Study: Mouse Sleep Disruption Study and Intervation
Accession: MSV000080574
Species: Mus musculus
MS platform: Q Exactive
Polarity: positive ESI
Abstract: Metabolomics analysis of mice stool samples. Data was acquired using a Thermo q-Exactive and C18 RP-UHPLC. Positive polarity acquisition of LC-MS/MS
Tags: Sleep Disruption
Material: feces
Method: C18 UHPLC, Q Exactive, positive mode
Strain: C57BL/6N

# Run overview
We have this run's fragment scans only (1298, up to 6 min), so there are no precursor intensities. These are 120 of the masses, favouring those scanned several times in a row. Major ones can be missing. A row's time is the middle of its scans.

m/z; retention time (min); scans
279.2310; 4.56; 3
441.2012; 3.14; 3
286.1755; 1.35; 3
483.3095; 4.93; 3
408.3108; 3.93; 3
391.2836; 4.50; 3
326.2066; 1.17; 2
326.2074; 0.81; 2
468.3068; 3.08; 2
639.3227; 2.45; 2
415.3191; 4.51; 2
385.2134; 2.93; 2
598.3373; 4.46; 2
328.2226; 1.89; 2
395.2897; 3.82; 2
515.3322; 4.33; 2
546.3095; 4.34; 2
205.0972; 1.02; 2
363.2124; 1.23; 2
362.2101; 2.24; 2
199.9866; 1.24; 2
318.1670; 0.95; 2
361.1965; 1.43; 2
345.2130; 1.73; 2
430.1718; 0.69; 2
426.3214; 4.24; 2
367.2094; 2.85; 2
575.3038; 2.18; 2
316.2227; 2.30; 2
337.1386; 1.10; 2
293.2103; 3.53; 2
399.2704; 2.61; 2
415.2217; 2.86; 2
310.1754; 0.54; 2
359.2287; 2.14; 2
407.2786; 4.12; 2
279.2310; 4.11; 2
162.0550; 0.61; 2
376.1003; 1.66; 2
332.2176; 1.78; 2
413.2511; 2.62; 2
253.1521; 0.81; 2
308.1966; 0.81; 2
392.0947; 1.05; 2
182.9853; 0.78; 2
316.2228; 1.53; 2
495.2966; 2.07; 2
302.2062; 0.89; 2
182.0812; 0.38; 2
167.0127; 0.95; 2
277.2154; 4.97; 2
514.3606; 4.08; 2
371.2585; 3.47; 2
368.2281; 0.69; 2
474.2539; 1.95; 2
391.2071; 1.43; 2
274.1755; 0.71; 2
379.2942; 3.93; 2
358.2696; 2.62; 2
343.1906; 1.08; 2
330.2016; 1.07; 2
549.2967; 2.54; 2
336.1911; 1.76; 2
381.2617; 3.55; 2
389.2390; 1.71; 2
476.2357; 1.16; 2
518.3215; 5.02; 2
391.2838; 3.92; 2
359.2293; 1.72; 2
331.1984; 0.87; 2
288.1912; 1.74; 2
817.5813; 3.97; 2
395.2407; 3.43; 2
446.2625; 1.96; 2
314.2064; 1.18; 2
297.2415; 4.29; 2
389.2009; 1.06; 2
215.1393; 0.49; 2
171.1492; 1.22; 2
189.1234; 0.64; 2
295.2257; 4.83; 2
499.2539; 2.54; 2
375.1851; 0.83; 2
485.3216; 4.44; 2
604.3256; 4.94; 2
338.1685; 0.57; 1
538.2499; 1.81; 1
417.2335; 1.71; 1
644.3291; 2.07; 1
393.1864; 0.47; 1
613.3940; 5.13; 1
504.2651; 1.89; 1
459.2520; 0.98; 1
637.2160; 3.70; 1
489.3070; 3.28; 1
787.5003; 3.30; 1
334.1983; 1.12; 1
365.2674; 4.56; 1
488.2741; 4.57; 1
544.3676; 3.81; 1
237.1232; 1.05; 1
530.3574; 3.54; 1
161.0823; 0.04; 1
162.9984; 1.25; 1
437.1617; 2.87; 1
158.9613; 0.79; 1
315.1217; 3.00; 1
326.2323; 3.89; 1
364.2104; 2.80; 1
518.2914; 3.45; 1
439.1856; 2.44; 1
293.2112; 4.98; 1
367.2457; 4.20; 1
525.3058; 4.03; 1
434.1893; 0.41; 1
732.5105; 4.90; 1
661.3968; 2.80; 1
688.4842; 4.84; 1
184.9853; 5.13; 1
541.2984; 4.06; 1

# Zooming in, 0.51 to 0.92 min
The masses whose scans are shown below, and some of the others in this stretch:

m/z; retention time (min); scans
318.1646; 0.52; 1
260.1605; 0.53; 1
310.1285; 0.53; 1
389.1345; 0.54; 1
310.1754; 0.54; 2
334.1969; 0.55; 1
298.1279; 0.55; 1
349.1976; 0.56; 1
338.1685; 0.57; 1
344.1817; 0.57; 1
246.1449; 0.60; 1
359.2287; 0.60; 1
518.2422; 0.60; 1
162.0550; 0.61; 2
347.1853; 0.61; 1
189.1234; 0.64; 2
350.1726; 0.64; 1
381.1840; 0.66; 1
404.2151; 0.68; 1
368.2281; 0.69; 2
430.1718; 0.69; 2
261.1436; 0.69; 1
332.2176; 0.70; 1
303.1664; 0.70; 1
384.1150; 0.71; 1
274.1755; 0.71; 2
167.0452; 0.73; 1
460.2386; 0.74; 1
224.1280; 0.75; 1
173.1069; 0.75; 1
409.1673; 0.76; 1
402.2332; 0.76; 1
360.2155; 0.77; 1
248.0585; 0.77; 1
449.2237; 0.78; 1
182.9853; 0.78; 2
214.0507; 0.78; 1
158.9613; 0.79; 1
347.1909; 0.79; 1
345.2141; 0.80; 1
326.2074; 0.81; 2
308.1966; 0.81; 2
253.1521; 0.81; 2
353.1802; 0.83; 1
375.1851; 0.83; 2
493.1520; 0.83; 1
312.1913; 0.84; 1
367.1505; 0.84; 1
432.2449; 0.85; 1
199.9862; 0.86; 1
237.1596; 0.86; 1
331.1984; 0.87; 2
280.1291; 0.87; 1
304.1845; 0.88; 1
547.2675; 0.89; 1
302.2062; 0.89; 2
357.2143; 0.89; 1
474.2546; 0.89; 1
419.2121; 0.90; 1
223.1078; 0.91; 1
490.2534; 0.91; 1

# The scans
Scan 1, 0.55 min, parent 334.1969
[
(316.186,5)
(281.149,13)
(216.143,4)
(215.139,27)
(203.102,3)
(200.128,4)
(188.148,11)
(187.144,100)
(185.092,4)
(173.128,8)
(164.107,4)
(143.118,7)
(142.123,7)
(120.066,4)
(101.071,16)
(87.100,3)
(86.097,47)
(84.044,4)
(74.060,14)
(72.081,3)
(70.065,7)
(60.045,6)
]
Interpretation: Ion C14H28N3O6+, likely [M+H]+ of C14H27N3O6; structure open. (p = 0.97). Class: Polypeptides.
Annotated peaks:
  m/z 316.186 C14H26N3O5+ loss of H2O
  m/z 281.149 C14H21N2O4+ loss of 2 H2O + NH3
  m/z 215.139 C10H19N2O3+
  m/z 187.144 C9H19N2O2+
  m/z 173.128 C8H17N2O2+
  m/z 164.107 C10H14NO+
  m/z 143.118 C7H15N2O+
  m/z 142.123 C8H16NO+
  m/z 120.066 C4H10NO3+
  m/z 101.071 C4H9N2O+
  m/z 86.097 C5H12N+
  m/z 74.060 C3H8NO+
  m/z 70.065 C4H8N+
  m/z 60.045 C2H6NO+
Structure candidates for C14H27N3O6 [M+H]+, most likely first:
  Thr-Leu-Thr, CC(C)CC(NC(=O)C(N)C(C)O)C(=O)NC(C(=O)O)C(C)O: 19%
  Thr-Ile-Thr, CCC(C)C(NC(=O)C(N)C(C)O)C(=O)NC(C(=O)O)C(C)O: 11%
  something else: 70%

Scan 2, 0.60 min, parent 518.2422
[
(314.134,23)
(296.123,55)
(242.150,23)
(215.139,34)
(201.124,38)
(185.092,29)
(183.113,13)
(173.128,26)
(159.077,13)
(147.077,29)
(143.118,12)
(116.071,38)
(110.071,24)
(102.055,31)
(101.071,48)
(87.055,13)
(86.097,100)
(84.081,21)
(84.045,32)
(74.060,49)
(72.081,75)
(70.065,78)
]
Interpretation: By mass alone: 116.071 C5H10NO2+, 102.055 C4H8NO2+, 101.071 C4H9N2O+, 87.055 C3H7N2O+, 86.097 C5H12N+, 84.081 C5H10N+, 84.045 C4H6NO+, 74.060 C3H8NO+, 72.081 C4H10N+, 70.065 C4H8N+. Possible markers: 86.097 (leucine or isoleucine immonium), 84.081 (lysine or pipecolate immonium), 84.045 (glutamate or glutamine fragment).

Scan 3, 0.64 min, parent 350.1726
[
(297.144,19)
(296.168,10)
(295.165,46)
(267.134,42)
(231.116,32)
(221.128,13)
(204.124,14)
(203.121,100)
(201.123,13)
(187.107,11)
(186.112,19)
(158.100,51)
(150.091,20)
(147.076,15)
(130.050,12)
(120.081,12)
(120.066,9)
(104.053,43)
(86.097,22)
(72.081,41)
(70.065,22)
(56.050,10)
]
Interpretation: By mass alone: 130.050 C5H8NO3+, 120.081 C8H10N+, 120.066 C4H10NO3+, 86.097 C5H12N+, 72.081 C4H10N+, 70.065 C4H8N+, 56.050 C3H6N+. Possible markers: 86.097 (leucine or isoleucine immonium), 70.065 (proline immonium).

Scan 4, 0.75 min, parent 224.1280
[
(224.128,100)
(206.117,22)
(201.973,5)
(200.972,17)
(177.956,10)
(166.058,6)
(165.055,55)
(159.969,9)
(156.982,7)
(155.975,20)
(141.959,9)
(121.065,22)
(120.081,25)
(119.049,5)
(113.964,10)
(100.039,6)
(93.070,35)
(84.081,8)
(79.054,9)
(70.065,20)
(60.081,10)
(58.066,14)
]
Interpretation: Ion formula probably C12H18NO3+. (p = 0.52).
Annotated peaks:
  m/z 224.128 precursor
  m/z 206.117 C12H16NO2+ loss of H2O
  m/z 165.055 C9H9O3+ loss of C3H9N
  m/z 121.065 C8H9O+
  m/z 120.081 C8H10N+
  m/z 119.049 C8H7O+
  m/z 100.039 C4H6NO2+
  m/z 93.070 C7H9+
  m/z 84.081 C5H10N+
  m/z 79.054 C6H7+
  m/z 70.065 C4H8N+
  m/z 60.081 C3H10N+
  m/z 58.066 C3H8N+

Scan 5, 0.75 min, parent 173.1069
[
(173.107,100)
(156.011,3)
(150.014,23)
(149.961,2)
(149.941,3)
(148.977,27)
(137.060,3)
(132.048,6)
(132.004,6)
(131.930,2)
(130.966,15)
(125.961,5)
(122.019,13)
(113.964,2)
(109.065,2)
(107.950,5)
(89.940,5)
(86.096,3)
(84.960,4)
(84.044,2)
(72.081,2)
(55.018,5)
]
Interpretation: By mass alone: 72.081 C4H10N+.

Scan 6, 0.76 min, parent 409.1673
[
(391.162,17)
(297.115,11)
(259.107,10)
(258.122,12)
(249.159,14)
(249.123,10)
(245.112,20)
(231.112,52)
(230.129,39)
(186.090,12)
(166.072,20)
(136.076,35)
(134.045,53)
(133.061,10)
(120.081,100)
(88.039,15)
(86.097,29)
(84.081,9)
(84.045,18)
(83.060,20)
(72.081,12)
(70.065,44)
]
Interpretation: By mass alone: 120.081 C8H10N+, 88.039 C3H6NO2+, 86.097 C5H12N+, 84.081 C5H10N+, 84.045 C4H6NO+, 83.060 C4H7N2+, 72.081 C4H10N+, 70.065 C4H8N+. Possible markers: 120.081 (phenylalanine immonium), 86.097 (leucine or isoleucine immonium), 84.045 (glutamate or glutamine fragment).

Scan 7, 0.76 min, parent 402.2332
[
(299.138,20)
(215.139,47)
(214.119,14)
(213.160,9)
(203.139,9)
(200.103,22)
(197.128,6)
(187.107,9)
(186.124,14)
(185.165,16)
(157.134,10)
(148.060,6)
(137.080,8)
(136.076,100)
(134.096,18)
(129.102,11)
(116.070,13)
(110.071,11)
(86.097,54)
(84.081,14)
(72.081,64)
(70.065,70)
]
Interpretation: By mass alone: 134.096 C9H12N+, 116.070 C5H10NO2+, 86.097 C5H12N+, 84.081 C5H10N+, 72.081 C4H10N+, 70.065 C4H8N+. Possible markers: 86.097 (leucine or isoleucine immonium), 70.065 (proline immonium).

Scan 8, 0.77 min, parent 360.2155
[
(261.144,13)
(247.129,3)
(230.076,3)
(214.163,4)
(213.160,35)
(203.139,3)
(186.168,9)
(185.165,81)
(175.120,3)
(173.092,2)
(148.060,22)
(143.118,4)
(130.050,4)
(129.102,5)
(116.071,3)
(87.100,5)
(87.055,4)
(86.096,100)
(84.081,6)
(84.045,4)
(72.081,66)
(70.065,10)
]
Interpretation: [M+H]+ of C16H29N3O6; a weak lead is Leu-Val-Glu, CC(C)CC(N)C(=O)NC(C(=O)NC(CCC(=O)O)C(=O)O)C(C)C or something close to it. (p = 0.50). Class: Polypeptides.
Annotated peaks:
  m/z 261.144 C11H21N2O5+ loss of C5H9NO
  m/z 213.160 C11H21N2O2+
  m/z 185.165 C10H21N2O+
  m/z 148.060 C5H10NO4+
  m/z 143.118 C7H15N2O+
  m/z 129.102 C6H13N2O+
  m/z 86.096 C5H12N+
  m/z 84.081 C5H10N+
  m/z 72.081 C4H10N+
  m/z 70.065 C4H8N+
Structure candidates for C16H29N3O6 [M+H]+, most likely first:
  Leu-Val-Glu, CC(C)CC(N)C(=O)NC(C(=O)NC(CCC(=O)O)C(=O)O)C(C)C: 8%
  Val-Leu-Glu, CC(C)CC(NC(=O)C(N)C(C)C)C(=O)NC(CCC(=O)O)C(=O)O: 6%
  something else: 86%

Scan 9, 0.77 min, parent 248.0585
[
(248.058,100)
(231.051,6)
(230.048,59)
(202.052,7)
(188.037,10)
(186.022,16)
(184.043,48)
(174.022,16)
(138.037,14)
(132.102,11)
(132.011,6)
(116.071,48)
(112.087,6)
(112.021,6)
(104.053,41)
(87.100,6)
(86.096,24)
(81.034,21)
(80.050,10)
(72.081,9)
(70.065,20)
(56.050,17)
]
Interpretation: The ion is C9H14NO5S+. (p = 0.99).
Annotated peaks:
  m/z 248.058 precursor
  m/z 230.048 C9H12NO4S+ loss of H2O
  m/z 202.052 C8H12NO3S+ loss of CH2O2
  m/z 188.037 C7H10NO3S+ loss of C2H4O2
  m/z 186.022 C7H8NO3S+ loss of C2H6O2
  m/z 184.043 C8H10NO2S+ loss of CH2O2 + H2O
  m/z 174.022 C6H8NO3S+ loss of C3H6O2
  m/z 138.037 C7H8NS+
  m/z 132.102 C6H14NO2+
  m/z 132.011 C4H6NO2S+
  m/z 116.071 C5H10NO2+
  m/z 112.021 C5H6NS+
  m/z 104.053 C4H10NS+
  m/z 86.096 C5H12N+
  m/z 81.034 C5H5O+
  m/z 80.050 C5H6N+
  m/z 72.081 C4H10N+
  m/z 70.065 C4H8N+
  m/z 56.050 C3H6N+

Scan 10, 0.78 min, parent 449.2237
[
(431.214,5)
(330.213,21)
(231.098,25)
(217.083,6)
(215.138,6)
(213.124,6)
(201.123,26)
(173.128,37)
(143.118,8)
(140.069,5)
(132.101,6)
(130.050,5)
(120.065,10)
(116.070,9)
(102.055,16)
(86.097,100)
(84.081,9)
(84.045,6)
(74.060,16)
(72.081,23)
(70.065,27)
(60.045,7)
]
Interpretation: Ion formula probably C18H33N4O9+. (p = 0.59).
Annotated peaks:
  m/z 431.214 C18H31N4O8+ loss of H2O
  m/z 231.098 C9H15N2O5+
  m/z 217.083 C8H13N2O5+
  m/z 215.138 C10H19N2O3+
  m/z 213.124 C10H17N2O3+
  m/z 201.123 C9H17N2O3+
  m/z 173.128 C8H17N2O2+
  m/z 143.118 C7H15N2O+
  m/z 132.101 C6H14NO2+
  m/z 130.050 C5H8NO3+
  m/z 120.065 C4H10NO3+
  m/z 116.070 C5H10NO2+
  m/z 102.055 C4H8NO2+
  m/z 86.097 C5H12N+
  m/z 84.081 C5H10N+
  m/z 84.045 C4H6NO+
  m/z 74.060 C3H8NO+
  m/z 72.081 C4H10N+
  m/z 70.065 C4H8N+
  m/z 60.045 C2H6NO+

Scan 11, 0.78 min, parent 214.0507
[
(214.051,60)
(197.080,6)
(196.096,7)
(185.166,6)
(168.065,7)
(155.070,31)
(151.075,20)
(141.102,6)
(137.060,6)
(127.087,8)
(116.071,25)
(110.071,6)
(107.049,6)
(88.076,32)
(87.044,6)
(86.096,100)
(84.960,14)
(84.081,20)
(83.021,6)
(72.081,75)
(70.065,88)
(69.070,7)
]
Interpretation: Not annotated.

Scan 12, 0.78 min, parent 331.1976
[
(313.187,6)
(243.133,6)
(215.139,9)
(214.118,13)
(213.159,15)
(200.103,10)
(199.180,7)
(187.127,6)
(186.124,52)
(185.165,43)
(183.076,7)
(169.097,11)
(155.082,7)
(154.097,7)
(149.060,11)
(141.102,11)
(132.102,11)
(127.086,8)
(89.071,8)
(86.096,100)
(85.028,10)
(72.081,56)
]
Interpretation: [M+H]+ of C14H26N4O5; a weak lead is Asn-Val-Val, CC(C)C(NC(=O)C(NC(=O)C(N)CC(N)=O)C(C)C)C(=O)O or something close to it. (p = 0.52). Class: Polypeptides.
Annotated peaks:
  m/z 313.187 C14H25N4O4+ loss of H2O
  m/z 243.133 C11H19N2O4+ loss of C3H8N2O
  m/z 215.139 C10H19N2O3+
  m/z 214.118 C9H16N3O3+
  m/z 213.159 C11H21N2O2+
  m/z 200.103 C8H14N3O3+
  m/z 199.180 C11H23N2O+
  m/z 186.124 C8H16N3O2+
  m/z 185.165 C10H21N2O+
  m/z 183.076 C8H11N2O3+
  m/z 169.097 C8H13N2O2+
  m/z 155.082 C7H11N2O2+
  m/z 154.097 C7H12N3O+
  m/z 149.060 C9H9O2+
  m/z 141.102 C7H13N2O+
  m/z 132.102 C6H14NO2+
  m/z 127.086 C6H11N2O+
  m/z 89.071 C3H9N2O+
  m/z 86.096 C5H12N+
  m/z 85.028 C4H5O2+
  m/z 72.081 C4H10N+
Structure candidates for C14H26N4O5 [M+H]+, most likely first:
  Asn-Val-Val, CC(C)C(NC(=O)C(NC(=O)C(N)CC(N)=O)C(C)C)C(=O)O: 37%
  something else: 63%

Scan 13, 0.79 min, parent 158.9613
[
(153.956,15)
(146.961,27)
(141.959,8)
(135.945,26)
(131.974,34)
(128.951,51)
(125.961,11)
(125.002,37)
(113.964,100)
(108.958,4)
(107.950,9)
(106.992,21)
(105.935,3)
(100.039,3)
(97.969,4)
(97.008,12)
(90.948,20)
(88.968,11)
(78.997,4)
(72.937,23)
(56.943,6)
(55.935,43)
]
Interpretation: Reads as salt cluster ion. (p = 0.80)

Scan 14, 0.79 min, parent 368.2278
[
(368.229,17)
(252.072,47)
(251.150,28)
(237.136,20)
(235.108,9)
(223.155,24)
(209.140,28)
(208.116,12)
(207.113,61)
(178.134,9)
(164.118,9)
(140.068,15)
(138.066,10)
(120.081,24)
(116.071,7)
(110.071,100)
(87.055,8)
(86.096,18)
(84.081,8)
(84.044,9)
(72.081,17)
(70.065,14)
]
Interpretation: [M+H]+ of C17H29N5O4; a weak lead is CC(C)CC(N)C(=O)NC(Cc1cnc[nH]1)C(=O)NC(C(=O)O)C(C)C or something close to it. (p = 0.51).
Annotated peaks:
  m/z 368.229 precursor
  m/z 251.150 C12H19N4O2+
  m/z 235.108 C12H15N2O3+
  m/z 223.155 C11H19N4O+
  m/z 209.140 C10H17N4O+
  m/z 207.113 C11H15N2O2+
  m/z 178.134 C10H16N3+
  m/z 164.118 C9H14N3+
  m/z 140.068 C5H8N4O+•
  m/z 138.066 C6H8N3O+
  m/z 120.081 C8H10N+
  m/z 116.071 C5H10NO2+
  m/z 110.071 C5H8N3+
  m/z 87.055 C3H7N2O+
  m/z 86.096 C5H12N+
  m/z 84.081 C5H10N+
  m/z 84.044 C4H6NO+
  m/z 72.081 C4H10N+
  m/z 70.065 C4H8N+

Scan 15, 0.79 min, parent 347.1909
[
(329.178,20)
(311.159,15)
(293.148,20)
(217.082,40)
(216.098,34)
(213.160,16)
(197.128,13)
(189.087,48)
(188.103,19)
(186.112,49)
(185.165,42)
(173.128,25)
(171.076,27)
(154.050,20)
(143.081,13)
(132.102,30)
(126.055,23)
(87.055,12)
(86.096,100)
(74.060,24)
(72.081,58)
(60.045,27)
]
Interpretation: Ion C14H27N4O6+, likely [M+H]+ of C14H26N4O6; structure open. (p = 0.82).
Annotated peaks:
  m/z 217.082 C8H13N2O5+
  m/z 216.098 C8H14N3O4+
  m/z 213.160 C11H21N2O2+
  m/z 197.128 C10H17N2O2+
  m/z 189.087 C7H13N2O4+
  m/z 188.103 C7H14N3O3+
  m/z 186.112 C9H16NO3+
  m/z 185.165 C10H21N2O+
  m/z 173.128 C8H17N2O2+
  m/z 171.076 C7H11N2O3+
  m/z 154.050 C7H8NO3+
  m/z 143.081 C6H11N2O2+
  m/z 132.102 C6H14NO2+
  m/z 126.055 C6H8NO2+
  m/z 87.055 C3H7N2O+
  m/z 86.096 C5H12N+
  m/z 74.060 C3H8NO+
  m/z 72.081 C4H10N+
  m/z 60.045 C2H6NO+

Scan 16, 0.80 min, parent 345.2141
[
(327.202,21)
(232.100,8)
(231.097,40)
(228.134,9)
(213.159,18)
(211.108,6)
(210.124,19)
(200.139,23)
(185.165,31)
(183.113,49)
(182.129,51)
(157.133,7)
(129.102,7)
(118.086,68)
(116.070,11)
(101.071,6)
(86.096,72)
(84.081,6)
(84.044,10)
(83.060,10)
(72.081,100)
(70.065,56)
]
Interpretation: [M+H]+ of C15H28N4O5; a weak lead is Gln-Val-Val, CC(C)C(NC(=O)C(NC(=O)C(N)CCC(N)=O)C(C)C)C(=O)O or something close to it. (p = 0.51).
Annotated peaks:
  m/z 327.202 C15H27N4O4+ loss of H2O
  m/z 231.097 C9H15N2O5+
  m/z 228.134 C10H18N3O3+
  m/z 213.159 C11H21N2O2+
  m/z 211.108 C10H15N2O3+
  m/z 210.124 C10H16N3O2+
  m/z 200.139 C9H18N3O2+
  m/z 185.165 C10H21N2O+
  m/z 183.113 C9H15N2O2+
  m/z 182.129 C9H16N3O+
  m/z 157.133 C8H17N2O+
  m/z 129.102 C6H13N2O+
  m/z 118.086 C5H12NO2+
  m/z 116.070 C5H10NO2+
  m/z 101.071 C4H9N2O+
  m/z 86.096 C5H12N+
  m/z 84.081 C5H10N+
  m/z 84.044 C4H6NO+
  m/z 83.060 C4H7N2+
  m/z 72.081 C4H10N+
  m/z 70.065 C4H8N+
Structure candidates for C15H28N4O5 [M+H]+, most likely first:
  Gln-Val-Val, CC(C)C(NC(=O)C(NC(=O)C(N)CCC(N)=O)C(C)C)C(=O)O: 39%
  something else: 61%

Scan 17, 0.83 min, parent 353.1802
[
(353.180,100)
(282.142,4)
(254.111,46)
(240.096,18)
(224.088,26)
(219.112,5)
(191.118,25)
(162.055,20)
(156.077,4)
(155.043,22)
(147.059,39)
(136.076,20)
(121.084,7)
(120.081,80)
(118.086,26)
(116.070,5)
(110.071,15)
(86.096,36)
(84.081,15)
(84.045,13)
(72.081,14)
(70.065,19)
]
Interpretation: Appears at about the same time as scan 12, and together they fit one molecule, C14H26N4O5, as [M+H]+ there and [M+Na]+ here. [M+Na]+ of C14H26N4O5; a weak lead is Asn-Val-Val, CC(C)C(NC(=O)C(NC(=O)C(N)CC(N)=O)C(C)C)C(=O)O or something close to it. Another ion of the same compound would help confirm this. (p = 0.51).
Annotated peaks:
  m/z 353.180 precursor
  m/z 282.142 C11H21N3NaO4+ loss of C3H5NO
  m/z 254.111 C9H17N3NaO4+ loss of C5H9NO
  m/z 224.088 C9H15NNaO4+
  m/z 219.112 C12H15N2O2+
  m/z 191.118 C11H15N2O+
  m/z 162.055 C9H8NO2+
  m/z 156.077 C6H10N3O2+
  m/z 155.043 C4H8N2NaO3+
  m/z 136.076 C8H10NO+
  m/z 120.081 C8H10N+
  m/z 118.086 C5H12NO2+
  m/z 116.070 C5H10NO2+
  m/z 110.071 C5H8N3+
  m/z 86.096 C5H12N+
  m/z 84.081 C5H10N+
  m/z 84.045 C4H6NO+
  m/z 72.081 C4H10N+
  m/z 70.065 C4H8N+

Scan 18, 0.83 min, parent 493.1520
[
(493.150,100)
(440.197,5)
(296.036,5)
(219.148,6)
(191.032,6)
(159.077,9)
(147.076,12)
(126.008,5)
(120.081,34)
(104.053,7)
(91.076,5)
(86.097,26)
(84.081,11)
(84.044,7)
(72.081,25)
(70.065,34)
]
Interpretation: By mass alone: 120.081 C8H10N+, 91.076 C4H11O2+, 86.097 C5H12N+, 84.081 C5H10N+, 84.044 C4H6NO+, 72.081 C4H10N+, 70.065 C4H8N+. Possible markers: 120.081 (phenylalanine immonium), 86.097 (leucine or isoleucine immonium), 84.081 (lysine or pipecolate immonium).

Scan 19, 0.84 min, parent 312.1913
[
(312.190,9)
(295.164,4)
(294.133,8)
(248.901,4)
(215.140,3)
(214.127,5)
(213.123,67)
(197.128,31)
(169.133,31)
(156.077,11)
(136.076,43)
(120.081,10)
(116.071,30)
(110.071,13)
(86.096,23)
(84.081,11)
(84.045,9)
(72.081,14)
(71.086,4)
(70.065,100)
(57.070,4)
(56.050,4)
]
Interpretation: Formula C15H25N3O4, ion [M+H]+. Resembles Val-pro-pro (CC(C)C(N)C(=O)N1CCCC1C(=O)N1CCCC1C(=O)O) but not peak for peak; possibly an isomer. (Organic Polymers > Polypeptides).
Annotated peaks:
  m/z 312.190 precursor
  m/z 213.123 C10H17N2O3+ loss of C5H9NO
  m/z 197.128 C10H17N2O2+
  m/z 169.133 C9H17N2O+
  m/z 116.071 C5H10NO2+
  m/z 72.081 C4H10N+
  m/z 70.065 C4H8N+

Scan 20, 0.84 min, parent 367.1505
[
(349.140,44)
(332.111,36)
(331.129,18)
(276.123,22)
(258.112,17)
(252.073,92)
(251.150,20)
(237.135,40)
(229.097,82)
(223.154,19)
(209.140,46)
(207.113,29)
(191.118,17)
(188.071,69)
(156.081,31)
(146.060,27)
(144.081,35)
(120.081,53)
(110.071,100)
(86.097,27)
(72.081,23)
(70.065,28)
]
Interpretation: The ion is C17H23N2O7+. (p = 0.96).
Annotated peaks:
  m/z 349.140 C17H21N2O6+ loss of H2O
  m/z 332.111 C17H18NO6+ loss of H2O + NH3
  m/z 331.129 C17H19N2O5+ loss of 2 H2O
  m/z 276.123 C15H18NO4+ loss of C2H5NO3
  m/z 258.112 C15H16NO3+
  m/z 252.073 C11H12N2O5+•
  m/z 229.097 C13H13N2O2+
  m/z 209.140 C12H19NO2+•
  m/z 207.113 C11H15N2O2+
  m/z 191.118 C11H15N2O+
  m/z 188.071 C11H10NO2+
  m/z 156.081 C11H10N+
  m/z 146.060 C9H8NO+
  m/z 144.081 C10H10N+
  m/z 120.081 C8H10N+
  m/z 86.097 C5H12N+
  m/z 72.081 C4H10N+
  m/z 70.065 C4H8N+

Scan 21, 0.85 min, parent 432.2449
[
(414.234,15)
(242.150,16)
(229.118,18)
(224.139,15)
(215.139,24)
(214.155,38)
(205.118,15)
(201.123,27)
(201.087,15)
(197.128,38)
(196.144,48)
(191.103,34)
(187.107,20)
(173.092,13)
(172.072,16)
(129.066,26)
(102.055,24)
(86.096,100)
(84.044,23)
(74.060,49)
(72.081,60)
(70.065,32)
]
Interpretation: Ion C18H34N5O7+, likely [M+H]+ of C18H33N5O7; structure open. (p = 0.95).
Annotated peaks:
  m/z 414.234 C18H32N5O6+ loss of H2O
  m/z 242.150 C11H20N3O3+
  m/z 229.118 C10H17N2O4+
  m/z 224.139 C11H18N3O2+
  m/z 215.139 C10H19N2O3+
  m/z 214.155 C10H20N3O2+
  m/z 205.118 C8H17N2O4+
  m/z 201.123 C9H17N2O3+
  m/z 201.087 C8H13N2O4+
  m/z 197.128 C10H17N2O2+
  m/z 196.144 C10H18N3O+
  m/z 191.103 C7H15N2O4+
  m/z 187.107 C8H15N2O3+
  m/z 173.092 C7H13N2O3+
  m/z 172.072 C6H10N3O3+
  m/z 129.066 C5H9N2O2+
  m/z 102.055 C4H8NO2+
  m/z 86.096 C5H12N+
  m/z 84.044 C4H6NO+
  m/z 74.060 C3H8NO+
  m/z 72.081 C4H10N+
  m/z 70.065 C4H8N+
Structure candidates for C18H33N5O7 [M+H]+, most likely first:
  CC(C)CC(NC(=O)C(N)CCC(N)=O)C(=O)NC(C)C(=O)NC(C(=O)O)C(C)O (in silico): 14%
  CCC(C)C(NC(=O)C(N)CCC(N)=O)C(=O)NC(C)C(=O)NC(C(=O)O)C(C)O (in silico): 4%
  something else: 82%

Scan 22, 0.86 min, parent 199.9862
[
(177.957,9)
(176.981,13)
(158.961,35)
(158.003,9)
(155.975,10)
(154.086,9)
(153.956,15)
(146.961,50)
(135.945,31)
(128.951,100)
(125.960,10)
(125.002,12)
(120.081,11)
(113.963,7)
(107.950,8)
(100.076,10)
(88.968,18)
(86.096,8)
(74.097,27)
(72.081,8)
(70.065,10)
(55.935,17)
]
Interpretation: Reads as inorganic or metal-containing ion. (p = 0.80)

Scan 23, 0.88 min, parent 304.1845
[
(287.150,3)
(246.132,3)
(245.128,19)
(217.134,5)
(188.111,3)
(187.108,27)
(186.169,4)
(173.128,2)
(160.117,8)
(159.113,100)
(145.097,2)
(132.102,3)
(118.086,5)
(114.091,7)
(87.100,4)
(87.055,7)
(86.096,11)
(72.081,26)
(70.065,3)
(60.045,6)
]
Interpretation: [M+H]+ of C13H25N3O5; a weak lead is Ser-Val-Val, CC(C)C(NC(=O)C(NC(=O)C(N)CO)C(C)C)C(=O)O or something close to it. (p = 0.64).
Annotated peaks:
  m/z 187.108 C8H15N2O3+
  m/z 159.113 C7H15N2O2+
  m/z 118.086 C5H12NO2+
  m/z 114.091 C6H12NO+
  m/z 87.055 C3H7N2O+
  m/z 86.096 C5H12N+
  m/z 72.081 C4H10N+
  m/z 60.045 C2H6NO+

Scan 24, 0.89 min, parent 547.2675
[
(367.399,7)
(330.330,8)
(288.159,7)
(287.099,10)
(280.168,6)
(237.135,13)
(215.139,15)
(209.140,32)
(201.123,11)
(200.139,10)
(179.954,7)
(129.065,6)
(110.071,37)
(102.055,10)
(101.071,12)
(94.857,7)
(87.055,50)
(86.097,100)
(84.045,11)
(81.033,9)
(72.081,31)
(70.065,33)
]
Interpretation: By mass alone: 129.065 C5H9N2O2+, 102.055 C4H8NO2+, 101.071 C4H9N2O+, 87.055 C3H7N2O+, 86.097 C5H12N+, 84.045 C4H6NO+, 72.081 C4H10N+, 70.065 C4H8N+. Possible markers: 86.097 (leucine or isoleucine immonium), 70.065 (proline immonium).

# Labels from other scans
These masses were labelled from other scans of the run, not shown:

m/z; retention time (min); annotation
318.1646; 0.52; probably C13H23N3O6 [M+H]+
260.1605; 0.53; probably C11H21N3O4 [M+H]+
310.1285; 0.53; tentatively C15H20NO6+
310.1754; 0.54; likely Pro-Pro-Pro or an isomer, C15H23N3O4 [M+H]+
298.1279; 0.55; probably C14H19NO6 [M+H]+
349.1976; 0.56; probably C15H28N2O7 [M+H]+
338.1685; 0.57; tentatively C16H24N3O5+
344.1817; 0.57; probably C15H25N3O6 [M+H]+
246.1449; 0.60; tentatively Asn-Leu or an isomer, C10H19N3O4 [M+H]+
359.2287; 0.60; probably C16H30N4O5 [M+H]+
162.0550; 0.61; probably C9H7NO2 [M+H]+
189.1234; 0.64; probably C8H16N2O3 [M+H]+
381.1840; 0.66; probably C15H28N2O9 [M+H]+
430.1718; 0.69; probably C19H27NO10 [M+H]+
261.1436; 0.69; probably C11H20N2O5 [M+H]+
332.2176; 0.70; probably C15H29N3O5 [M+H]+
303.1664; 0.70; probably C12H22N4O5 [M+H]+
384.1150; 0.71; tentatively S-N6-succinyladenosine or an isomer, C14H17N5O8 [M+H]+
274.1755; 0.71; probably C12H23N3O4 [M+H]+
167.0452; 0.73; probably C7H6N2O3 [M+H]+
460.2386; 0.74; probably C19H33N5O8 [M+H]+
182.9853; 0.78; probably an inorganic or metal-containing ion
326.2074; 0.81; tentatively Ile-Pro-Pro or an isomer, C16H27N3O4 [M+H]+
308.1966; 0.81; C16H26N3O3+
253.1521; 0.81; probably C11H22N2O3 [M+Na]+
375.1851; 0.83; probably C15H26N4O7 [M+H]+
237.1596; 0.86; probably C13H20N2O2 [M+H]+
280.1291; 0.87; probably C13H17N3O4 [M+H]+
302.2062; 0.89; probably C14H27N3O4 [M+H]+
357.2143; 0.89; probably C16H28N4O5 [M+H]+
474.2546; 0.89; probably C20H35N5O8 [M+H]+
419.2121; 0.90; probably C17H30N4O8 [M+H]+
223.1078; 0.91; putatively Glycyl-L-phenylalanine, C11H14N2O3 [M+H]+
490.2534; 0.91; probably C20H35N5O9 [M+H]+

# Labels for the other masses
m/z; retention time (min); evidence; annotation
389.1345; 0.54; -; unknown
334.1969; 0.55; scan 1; probably C14H27N3O6 [M+H]+
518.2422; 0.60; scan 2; unknown
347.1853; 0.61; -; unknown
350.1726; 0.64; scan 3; unknown
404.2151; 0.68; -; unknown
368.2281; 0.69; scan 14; tentatively CC(C)CC(N)C(=O)NC(Cc1cnc[nH]1)C(=O)NC(C(=O)O)C(C)C or an isomer, C17H29N5O4 [M+H]+
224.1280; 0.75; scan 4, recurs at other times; tentatively C12H18NO3+ (perhaps background, or a peak's tail)
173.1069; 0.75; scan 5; unknown
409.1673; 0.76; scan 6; unknown
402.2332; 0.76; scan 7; unknown
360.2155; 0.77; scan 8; tentatively Leu-Val-Glu or an isomer, C16H29N3O6 [M+H]+
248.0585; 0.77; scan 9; C9H14NO5S+
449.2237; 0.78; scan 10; tentatively C18H33N4O9+
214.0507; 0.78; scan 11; unknown
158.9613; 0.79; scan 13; probably a salt cluster ion
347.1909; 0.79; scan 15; probably C14H26N4O6 [M+H]+
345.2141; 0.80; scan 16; tentatively Gln-Val-Val or an isomer, C15H28N4O5 [M+H]+
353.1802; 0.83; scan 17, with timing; probably [M+Na]+ of the molecule that gives 331.1984 (tentatively Asn-Val-Val or an isomer)
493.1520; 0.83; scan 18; unknown
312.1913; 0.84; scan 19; tentatively Val-pro-pro or an isomer, C15H25N3O4 [M+H]+
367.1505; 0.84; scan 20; C17H23N2O7+
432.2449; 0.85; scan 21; probably C18H33N5O7 [M+H]+
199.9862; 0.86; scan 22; probably an inorganic or metal-containing ion
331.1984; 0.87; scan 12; tentatively Asn-Val-Val or an isomer, C14H26N4O5 [M+H]+
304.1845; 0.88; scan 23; tentatively Ser-Val-Val or an isomer, C13H25N3O5 [M+H]+
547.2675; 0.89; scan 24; unknown

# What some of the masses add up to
- At 0.87 min, 2 masses probably come from one molecule, tentatively Asn-Val-Val or an isomer (C14H26N4O5): 331.1984 [M+H]+ and 353.1802 [M+Na]+.